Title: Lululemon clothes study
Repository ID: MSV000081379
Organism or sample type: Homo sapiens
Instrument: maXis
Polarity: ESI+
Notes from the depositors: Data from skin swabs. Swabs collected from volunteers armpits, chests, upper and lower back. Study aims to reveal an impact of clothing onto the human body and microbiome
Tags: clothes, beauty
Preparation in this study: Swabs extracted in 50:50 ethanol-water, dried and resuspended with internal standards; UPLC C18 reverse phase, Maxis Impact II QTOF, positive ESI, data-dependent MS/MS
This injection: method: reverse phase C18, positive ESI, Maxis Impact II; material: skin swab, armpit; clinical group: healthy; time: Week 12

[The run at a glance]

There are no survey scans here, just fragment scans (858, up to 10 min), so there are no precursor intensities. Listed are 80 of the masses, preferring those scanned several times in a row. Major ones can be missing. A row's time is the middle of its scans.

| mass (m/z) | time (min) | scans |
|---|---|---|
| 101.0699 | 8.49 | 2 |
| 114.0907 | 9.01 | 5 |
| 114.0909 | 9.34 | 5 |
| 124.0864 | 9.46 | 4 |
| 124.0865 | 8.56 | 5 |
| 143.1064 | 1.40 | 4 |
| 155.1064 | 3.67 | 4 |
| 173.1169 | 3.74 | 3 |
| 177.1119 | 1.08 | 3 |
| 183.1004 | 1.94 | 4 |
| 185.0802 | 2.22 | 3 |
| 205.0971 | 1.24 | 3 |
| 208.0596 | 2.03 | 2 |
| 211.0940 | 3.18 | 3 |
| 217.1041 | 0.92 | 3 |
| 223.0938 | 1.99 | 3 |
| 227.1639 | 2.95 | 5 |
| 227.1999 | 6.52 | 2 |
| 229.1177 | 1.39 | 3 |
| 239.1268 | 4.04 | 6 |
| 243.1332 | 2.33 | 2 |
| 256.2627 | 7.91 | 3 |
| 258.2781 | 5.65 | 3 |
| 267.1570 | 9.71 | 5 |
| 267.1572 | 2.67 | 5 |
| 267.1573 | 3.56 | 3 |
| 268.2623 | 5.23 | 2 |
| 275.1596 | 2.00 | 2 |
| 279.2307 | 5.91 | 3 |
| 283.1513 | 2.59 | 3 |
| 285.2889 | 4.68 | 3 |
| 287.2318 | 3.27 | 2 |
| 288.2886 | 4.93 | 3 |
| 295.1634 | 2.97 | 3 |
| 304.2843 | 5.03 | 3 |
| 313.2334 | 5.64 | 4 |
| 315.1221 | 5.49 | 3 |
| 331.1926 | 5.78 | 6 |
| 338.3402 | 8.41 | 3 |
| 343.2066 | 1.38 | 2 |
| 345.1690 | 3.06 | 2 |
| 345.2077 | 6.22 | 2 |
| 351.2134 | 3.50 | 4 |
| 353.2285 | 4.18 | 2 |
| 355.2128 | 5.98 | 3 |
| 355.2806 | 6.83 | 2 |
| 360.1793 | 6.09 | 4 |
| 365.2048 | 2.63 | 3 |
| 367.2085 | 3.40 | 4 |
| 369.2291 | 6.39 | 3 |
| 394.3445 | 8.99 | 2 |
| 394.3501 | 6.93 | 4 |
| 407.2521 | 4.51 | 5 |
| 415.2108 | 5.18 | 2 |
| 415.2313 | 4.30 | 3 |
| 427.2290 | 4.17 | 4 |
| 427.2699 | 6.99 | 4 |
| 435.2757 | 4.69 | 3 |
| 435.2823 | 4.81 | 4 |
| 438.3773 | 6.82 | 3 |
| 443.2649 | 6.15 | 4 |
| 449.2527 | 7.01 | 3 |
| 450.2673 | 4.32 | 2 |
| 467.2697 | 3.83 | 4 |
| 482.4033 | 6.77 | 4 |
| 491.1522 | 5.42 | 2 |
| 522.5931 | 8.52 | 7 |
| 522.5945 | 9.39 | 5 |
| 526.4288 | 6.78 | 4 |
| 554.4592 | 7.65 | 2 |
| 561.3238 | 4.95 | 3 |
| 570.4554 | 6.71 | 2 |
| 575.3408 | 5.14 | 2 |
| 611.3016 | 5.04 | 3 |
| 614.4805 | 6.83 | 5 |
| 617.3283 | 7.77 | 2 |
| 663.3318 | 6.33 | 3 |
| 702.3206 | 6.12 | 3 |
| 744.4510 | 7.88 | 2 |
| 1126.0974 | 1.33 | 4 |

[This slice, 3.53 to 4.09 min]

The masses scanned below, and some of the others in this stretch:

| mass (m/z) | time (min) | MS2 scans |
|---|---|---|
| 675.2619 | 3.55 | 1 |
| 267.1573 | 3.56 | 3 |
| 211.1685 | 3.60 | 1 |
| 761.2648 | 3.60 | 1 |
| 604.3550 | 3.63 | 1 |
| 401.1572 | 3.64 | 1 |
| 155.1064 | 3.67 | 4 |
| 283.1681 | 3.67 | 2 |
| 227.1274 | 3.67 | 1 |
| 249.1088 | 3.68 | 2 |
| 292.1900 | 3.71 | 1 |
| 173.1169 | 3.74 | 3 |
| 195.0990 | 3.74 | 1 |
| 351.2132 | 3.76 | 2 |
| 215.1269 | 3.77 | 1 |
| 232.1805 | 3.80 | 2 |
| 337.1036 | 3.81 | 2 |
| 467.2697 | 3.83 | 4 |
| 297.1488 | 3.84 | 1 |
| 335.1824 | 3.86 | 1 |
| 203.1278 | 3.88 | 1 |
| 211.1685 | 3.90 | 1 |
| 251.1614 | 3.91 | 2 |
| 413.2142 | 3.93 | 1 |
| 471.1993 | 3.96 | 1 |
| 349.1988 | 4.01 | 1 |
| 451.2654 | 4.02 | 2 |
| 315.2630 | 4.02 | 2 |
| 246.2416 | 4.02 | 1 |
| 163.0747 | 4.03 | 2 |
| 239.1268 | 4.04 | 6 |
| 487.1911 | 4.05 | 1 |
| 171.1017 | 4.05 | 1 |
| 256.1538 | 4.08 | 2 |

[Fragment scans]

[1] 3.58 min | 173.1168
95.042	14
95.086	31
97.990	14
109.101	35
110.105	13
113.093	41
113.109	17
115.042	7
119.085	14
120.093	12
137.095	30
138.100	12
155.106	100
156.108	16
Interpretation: Losses from the precursor: H2O to 155.106, 2 H2O to 137.095, 3 H2O to 119.085, CH2O2 + H2O to 109.101. Peaks explained: 155.106 C9H15O2+, 109.101 C8H13+, 95.086 C7H11+. C9H17O3+; most likely C9H16O3 as [M+H]+. No structure assigned. Estimated probability 0.85.

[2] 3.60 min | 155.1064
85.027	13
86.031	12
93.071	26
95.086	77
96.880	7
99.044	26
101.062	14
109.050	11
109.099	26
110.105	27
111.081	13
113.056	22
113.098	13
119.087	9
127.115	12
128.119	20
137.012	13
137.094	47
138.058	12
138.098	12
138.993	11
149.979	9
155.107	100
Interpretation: Appears at about the same time as scan 1, and together they fit one molecule, C9H16O3, as [M+H]+ there and [M+H-H2O]+ here. So this ion is probably C9H15O2+.

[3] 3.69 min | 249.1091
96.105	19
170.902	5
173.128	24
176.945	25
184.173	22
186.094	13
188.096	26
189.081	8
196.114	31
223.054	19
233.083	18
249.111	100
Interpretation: Ion formula C12H18NaO4+; adduct and structure open. This ion alone may not settle the call. Some main peaks are unassigned, so the spectrum may be mixed.

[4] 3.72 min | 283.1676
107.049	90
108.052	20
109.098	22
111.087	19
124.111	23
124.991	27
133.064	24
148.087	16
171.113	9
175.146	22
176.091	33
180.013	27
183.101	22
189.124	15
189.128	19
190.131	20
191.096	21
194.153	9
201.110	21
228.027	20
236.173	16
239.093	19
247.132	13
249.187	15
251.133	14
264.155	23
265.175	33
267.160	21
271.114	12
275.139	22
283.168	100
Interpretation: Tentative composition C19H23O2+. This scan alone may not settle the call. Some main peaks are unassigned, so the spectrum may be mixed.

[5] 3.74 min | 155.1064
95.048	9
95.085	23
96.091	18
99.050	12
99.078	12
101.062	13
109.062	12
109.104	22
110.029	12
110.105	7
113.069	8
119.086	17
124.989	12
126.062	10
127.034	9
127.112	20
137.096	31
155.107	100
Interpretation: Comes out with scan 1, and the two masses fit one molecule, C9H16O3, as [M+H]+ there and [M+H-H2O]+ here. The ion is then C9H15O2+.

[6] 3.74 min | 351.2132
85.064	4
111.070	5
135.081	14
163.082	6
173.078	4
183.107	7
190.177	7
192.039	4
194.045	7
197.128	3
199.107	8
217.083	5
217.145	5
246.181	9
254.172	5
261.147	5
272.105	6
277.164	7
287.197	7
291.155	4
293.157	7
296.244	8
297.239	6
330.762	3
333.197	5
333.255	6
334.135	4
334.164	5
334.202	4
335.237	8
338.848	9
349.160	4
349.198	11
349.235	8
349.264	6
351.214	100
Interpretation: Losses from the precursor: CH2O2 + H2O to 287.197. Tentative composition C20H31O5+. This scan alone may not settle the call.

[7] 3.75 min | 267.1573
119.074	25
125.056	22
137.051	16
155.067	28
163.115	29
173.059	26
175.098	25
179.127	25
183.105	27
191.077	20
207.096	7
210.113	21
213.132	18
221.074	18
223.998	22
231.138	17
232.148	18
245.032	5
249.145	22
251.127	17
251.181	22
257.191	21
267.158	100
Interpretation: Losses from the precursor: H2O to 249.145, 2 H2O to 231.138. Tentative composition C15H23O4+. This scan alone may not settle the call. Some main peaks are unassigned, so the spectrum may be mixed.

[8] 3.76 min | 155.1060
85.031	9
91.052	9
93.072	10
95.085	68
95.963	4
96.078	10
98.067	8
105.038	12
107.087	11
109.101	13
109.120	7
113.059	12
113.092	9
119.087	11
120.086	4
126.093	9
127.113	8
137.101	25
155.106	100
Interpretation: Appears at about the same time as scan 1, and the two masses fit one molecule, C9H16O3, as [M+H]+ there and [M+H-H2O]+ here. The ion is then C9H15O2+.
Possible structures for C9H14O2 [M+H]+ (probability):
32% Octahydrocoumarin, trans-(-)-, O=C1CCC2CCCCC2O1
9% 5-pent-4-enyloxolan-2-one, C=CCCCC1CCC(=O)O1
4% CC1CCC2CCC(=O)OC12
55% none of these

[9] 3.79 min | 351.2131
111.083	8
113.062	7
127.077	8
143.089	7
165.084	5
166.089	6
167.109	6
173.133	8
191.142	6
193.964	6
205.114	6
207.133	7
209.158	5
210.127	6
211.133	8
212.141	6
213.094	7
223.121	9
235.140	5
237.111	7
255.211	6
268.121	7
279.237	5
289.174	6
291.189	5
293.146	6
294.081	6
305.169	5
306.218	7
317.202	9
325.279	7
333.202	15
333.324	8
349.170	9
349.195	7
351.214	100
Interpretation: Losses from the precursor: H2O to 333.202. Tentative composition C20H31O5+. This scan alone may not settle the call.

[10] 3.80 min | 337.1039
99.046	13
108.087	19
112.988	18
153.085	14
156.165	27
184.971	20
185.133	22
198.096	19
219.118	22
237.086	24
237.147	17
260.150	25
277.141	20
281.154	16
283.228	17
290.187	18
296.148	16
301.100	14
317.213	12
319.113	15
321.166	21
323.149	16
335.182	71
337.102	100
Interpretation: Tentative composition C18H18NaO5+. This ion alone may not settle the call.

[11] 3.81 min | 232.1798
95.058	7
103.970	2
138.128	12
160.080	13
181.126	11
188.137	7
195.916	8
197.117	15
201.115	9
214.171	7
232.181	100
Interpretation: Losses from the precursor: H2O to 214.171. Fragments with one fitting formula: 138.128 C9H16N+.

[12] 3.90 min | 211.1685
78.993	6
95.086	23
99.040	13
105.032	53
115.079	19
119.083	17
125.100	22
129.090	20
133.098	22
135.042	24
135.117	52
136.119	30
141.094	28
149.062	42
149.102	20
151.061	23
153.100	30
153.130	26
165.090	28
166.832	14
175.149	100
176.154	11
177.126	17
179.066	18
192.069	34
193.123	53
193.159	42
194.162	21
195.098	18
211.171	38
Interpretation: Losses from the precursor: H2O to 193.159, 2 H2O to 175.149. Fragment formulas: 193.159 C13H21O+, 177.126 C12H17O+, 175.149 C13H19+, 135.117 C10H15+, 129.090 C7H13O2+, 95.086 C7H11+. Ion formula C13H23O2+; adduct and structure open. Some main peaks are unassigned, so the spectrum may be mixed.

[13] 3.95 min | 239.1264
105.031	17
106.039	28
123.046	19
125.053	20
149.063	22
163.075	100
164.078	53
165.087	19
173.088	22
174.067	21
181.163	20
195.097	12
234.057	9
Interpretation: Ion formula C13H19O4+; adduct and structure open. This scan alone may not settle the call. Some main peaks are unassigned, so the spectrum may be mixed.

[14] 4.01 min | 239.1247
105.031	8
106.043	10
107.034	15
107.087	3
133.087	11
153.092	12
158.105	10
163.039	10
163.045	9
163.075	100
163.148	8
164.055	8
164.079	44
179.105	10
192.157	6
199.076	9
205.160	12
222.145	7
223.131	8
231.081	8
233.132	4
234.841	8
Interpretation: C13H19O4+; most likely C13H18O4 as [M+H]+. No structure assigned. Estimated probability 0.90. Likely class: Benzene and substituted derivatives. This scan alone may not settle the call.
Possible structures for C13H18O4 [M+H]+ (probability):
16% 1-(2-hydroxypropoxy)propan-2-yl benzoate, CC(O)COCC(C)OC(=O)c1ccccc1
7% 1-(1-hydroxypropan-2-yloxy)propan-2-yl benzoate, CC(CO)OCC(C)OC(=O)c1ccccc1
7% 2-(2-hydroxypropoxy)propyl benzoate, CC(O)COC(C)COC(=O)c1ccccc1
5% 3-(3-hydroxypropoxy)propyl benzoate, O=C(OCCCOCCCO)c1ccccc1
4% 2-(1-hydroxypropan-2-yloxy)propyl benzoate, CC(CO)OC(C)COC(=O)c1ccccc1
61% none of these

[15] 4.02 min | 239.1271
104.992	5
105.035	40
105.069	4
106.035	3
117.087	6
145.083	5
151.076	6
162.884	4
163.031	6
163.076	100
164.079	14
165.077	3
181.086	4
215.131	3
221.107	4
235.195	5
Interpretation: C13H19O4+; most likely C13H18O4 as [M+H]+. No structure assigned. Estimated probability 0.93. Likely class: Benzene and substituted derivatives. This scan alone may not settle the call.
Possible structures for C13H18O4 [M+H]+ (probability):
17% 1-(2-hydroxypropoxy)propan-2-yl benzoate, CC(O)COCC(C)OC(=O)c1ccccc1
8% 1-(1-hydroxypropan-2-yloxy)propan-2-yl benzoate, CC(CO)OCC(C)OC(=O)c1ccccc1
8% 2-(2-hydroxypropoxy)propyl benzoate, CC(O)COC(C)COC(=O)c1ccccc1
5% 3-(3-hydroxypropoxy)propyl benzoate, O=C(OCCCOCCCO)c1ccccc1
4% 2-(1-hydroxypropan-2-yloxy)propyl benzoate, CC(CO)OC(C)COC(=O)c1ccccc1
58% none of these

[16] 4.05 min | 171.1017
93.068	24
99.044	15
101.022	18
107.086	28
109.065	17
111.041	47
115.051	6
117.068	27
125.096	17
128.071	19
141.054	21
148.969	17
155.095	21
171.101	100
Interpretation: Losses from the precursor: CH2O2 to 125.096, CH2O2 + H2O to 107.086. Assigned ions: 141.054 C7H9O3+, 125.096 C8H13O+, 109.065 C7H9O+, 107.086 C8H11+, 101.022 C4H5O3+, 93.068 C7H9+. C9H15O3+; most likely C9H14O3 as [M+H]+. No structure assigned. Estimated probability 0.72.
Possible structures for C9H14O3 [M+H]+ (probability):
4% 5-pentanoyloxolan-2-one, CCCCC(=O)C1CCC(=O)O1
4% 2-(hydroxymethyl)-4-(2-methylpropyl)-2H-furan-5-one, CC(C)CC1=CC(CO)OC1=O
4% CC1(C)C2CC1C(O)(C(=O)O)C2
88% none of these

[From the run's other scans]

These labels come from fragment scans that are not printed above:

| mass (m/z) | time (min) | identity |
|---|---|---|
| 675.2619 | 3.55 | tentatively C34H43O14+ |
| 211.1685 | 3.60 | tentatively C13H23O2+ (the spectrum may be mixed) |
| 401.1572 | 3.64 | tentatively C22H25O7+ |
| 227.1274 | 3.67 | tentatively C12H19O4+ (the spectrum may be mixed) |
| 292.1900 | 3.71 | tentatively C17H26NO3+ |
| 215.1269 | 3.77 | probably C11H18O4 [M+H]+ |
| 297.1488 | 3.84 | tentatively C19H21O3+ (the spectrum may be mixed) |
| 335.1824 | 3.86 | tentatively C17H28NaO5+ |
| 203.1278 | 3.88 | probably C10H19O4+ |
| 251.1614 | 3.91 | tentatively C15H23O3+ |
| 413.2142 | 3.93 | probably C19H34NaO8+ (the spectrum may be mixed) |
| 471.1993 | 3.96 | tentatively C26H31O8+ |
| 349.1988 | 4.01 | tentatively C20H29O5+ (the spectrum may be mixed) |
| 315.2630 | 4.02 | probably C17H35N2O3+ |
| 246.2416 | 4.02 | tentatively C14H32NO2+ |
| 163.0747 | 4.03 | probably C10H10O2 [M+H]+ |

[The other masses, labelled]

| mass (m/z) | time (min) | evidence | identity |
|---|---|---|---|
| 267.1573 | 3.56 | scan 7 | tentatively C15H23O4+ (the spectrum may be mixed) |
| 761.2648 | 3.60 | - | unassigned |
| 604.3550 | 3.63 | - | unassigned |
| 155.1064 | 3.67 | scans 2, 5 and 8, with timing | probably [M+H-H2O]+ of the molecule that gives 173.1169 (C9H16O3) |
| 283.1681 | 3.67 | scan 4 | tentatively C19H23O2+ (the spectrum may be mixed) |
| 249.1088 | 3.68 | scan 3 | probably C12H18NaO4+ (the spectrum may be mixed) |
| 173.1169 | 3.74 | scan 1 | probably C9H16O3 [M+H]+ |
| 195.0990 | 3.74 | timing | probably [M+Na]+ of the molecule that gives 173.1169 (C9H16O3) |
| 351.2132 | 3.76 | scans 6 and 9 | tentatively C20H31O5+ |
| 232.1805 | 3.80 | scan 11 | unassigned |
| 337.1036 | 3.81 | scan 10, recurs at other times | tentatively C18H18NaO5+ (perhaps background, or a peak's tail) |
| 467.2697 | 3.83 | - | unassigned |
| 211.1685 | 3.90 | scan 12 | probably C13H23O2+ (the spectrum may be mixed) |
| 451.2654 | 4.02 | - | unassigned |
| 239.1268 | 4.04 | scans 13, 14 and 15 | probably C13H18O4 [M+H]+ |
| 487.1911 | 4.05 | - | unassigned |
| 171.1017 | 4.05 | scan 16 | probably C9H14O3 [M+H]+ |
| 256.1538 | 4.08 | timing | probably [M+NH4]+ of the molecule that gives 239.1268 (C13H18O4) |

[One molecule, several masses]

- At 3.74 min, 3 masses probably come from one molecule, C9H16O3: 173.1169 [M+H]+, 195.0990 [M+Na]+ and 155.1064 [M+H-H2O]+.
- At 4.04 min, 2 masses probably come from one molecule, C13H18O4: 239.1268 [M+H]+ and 256.1538 [M+NH4]+.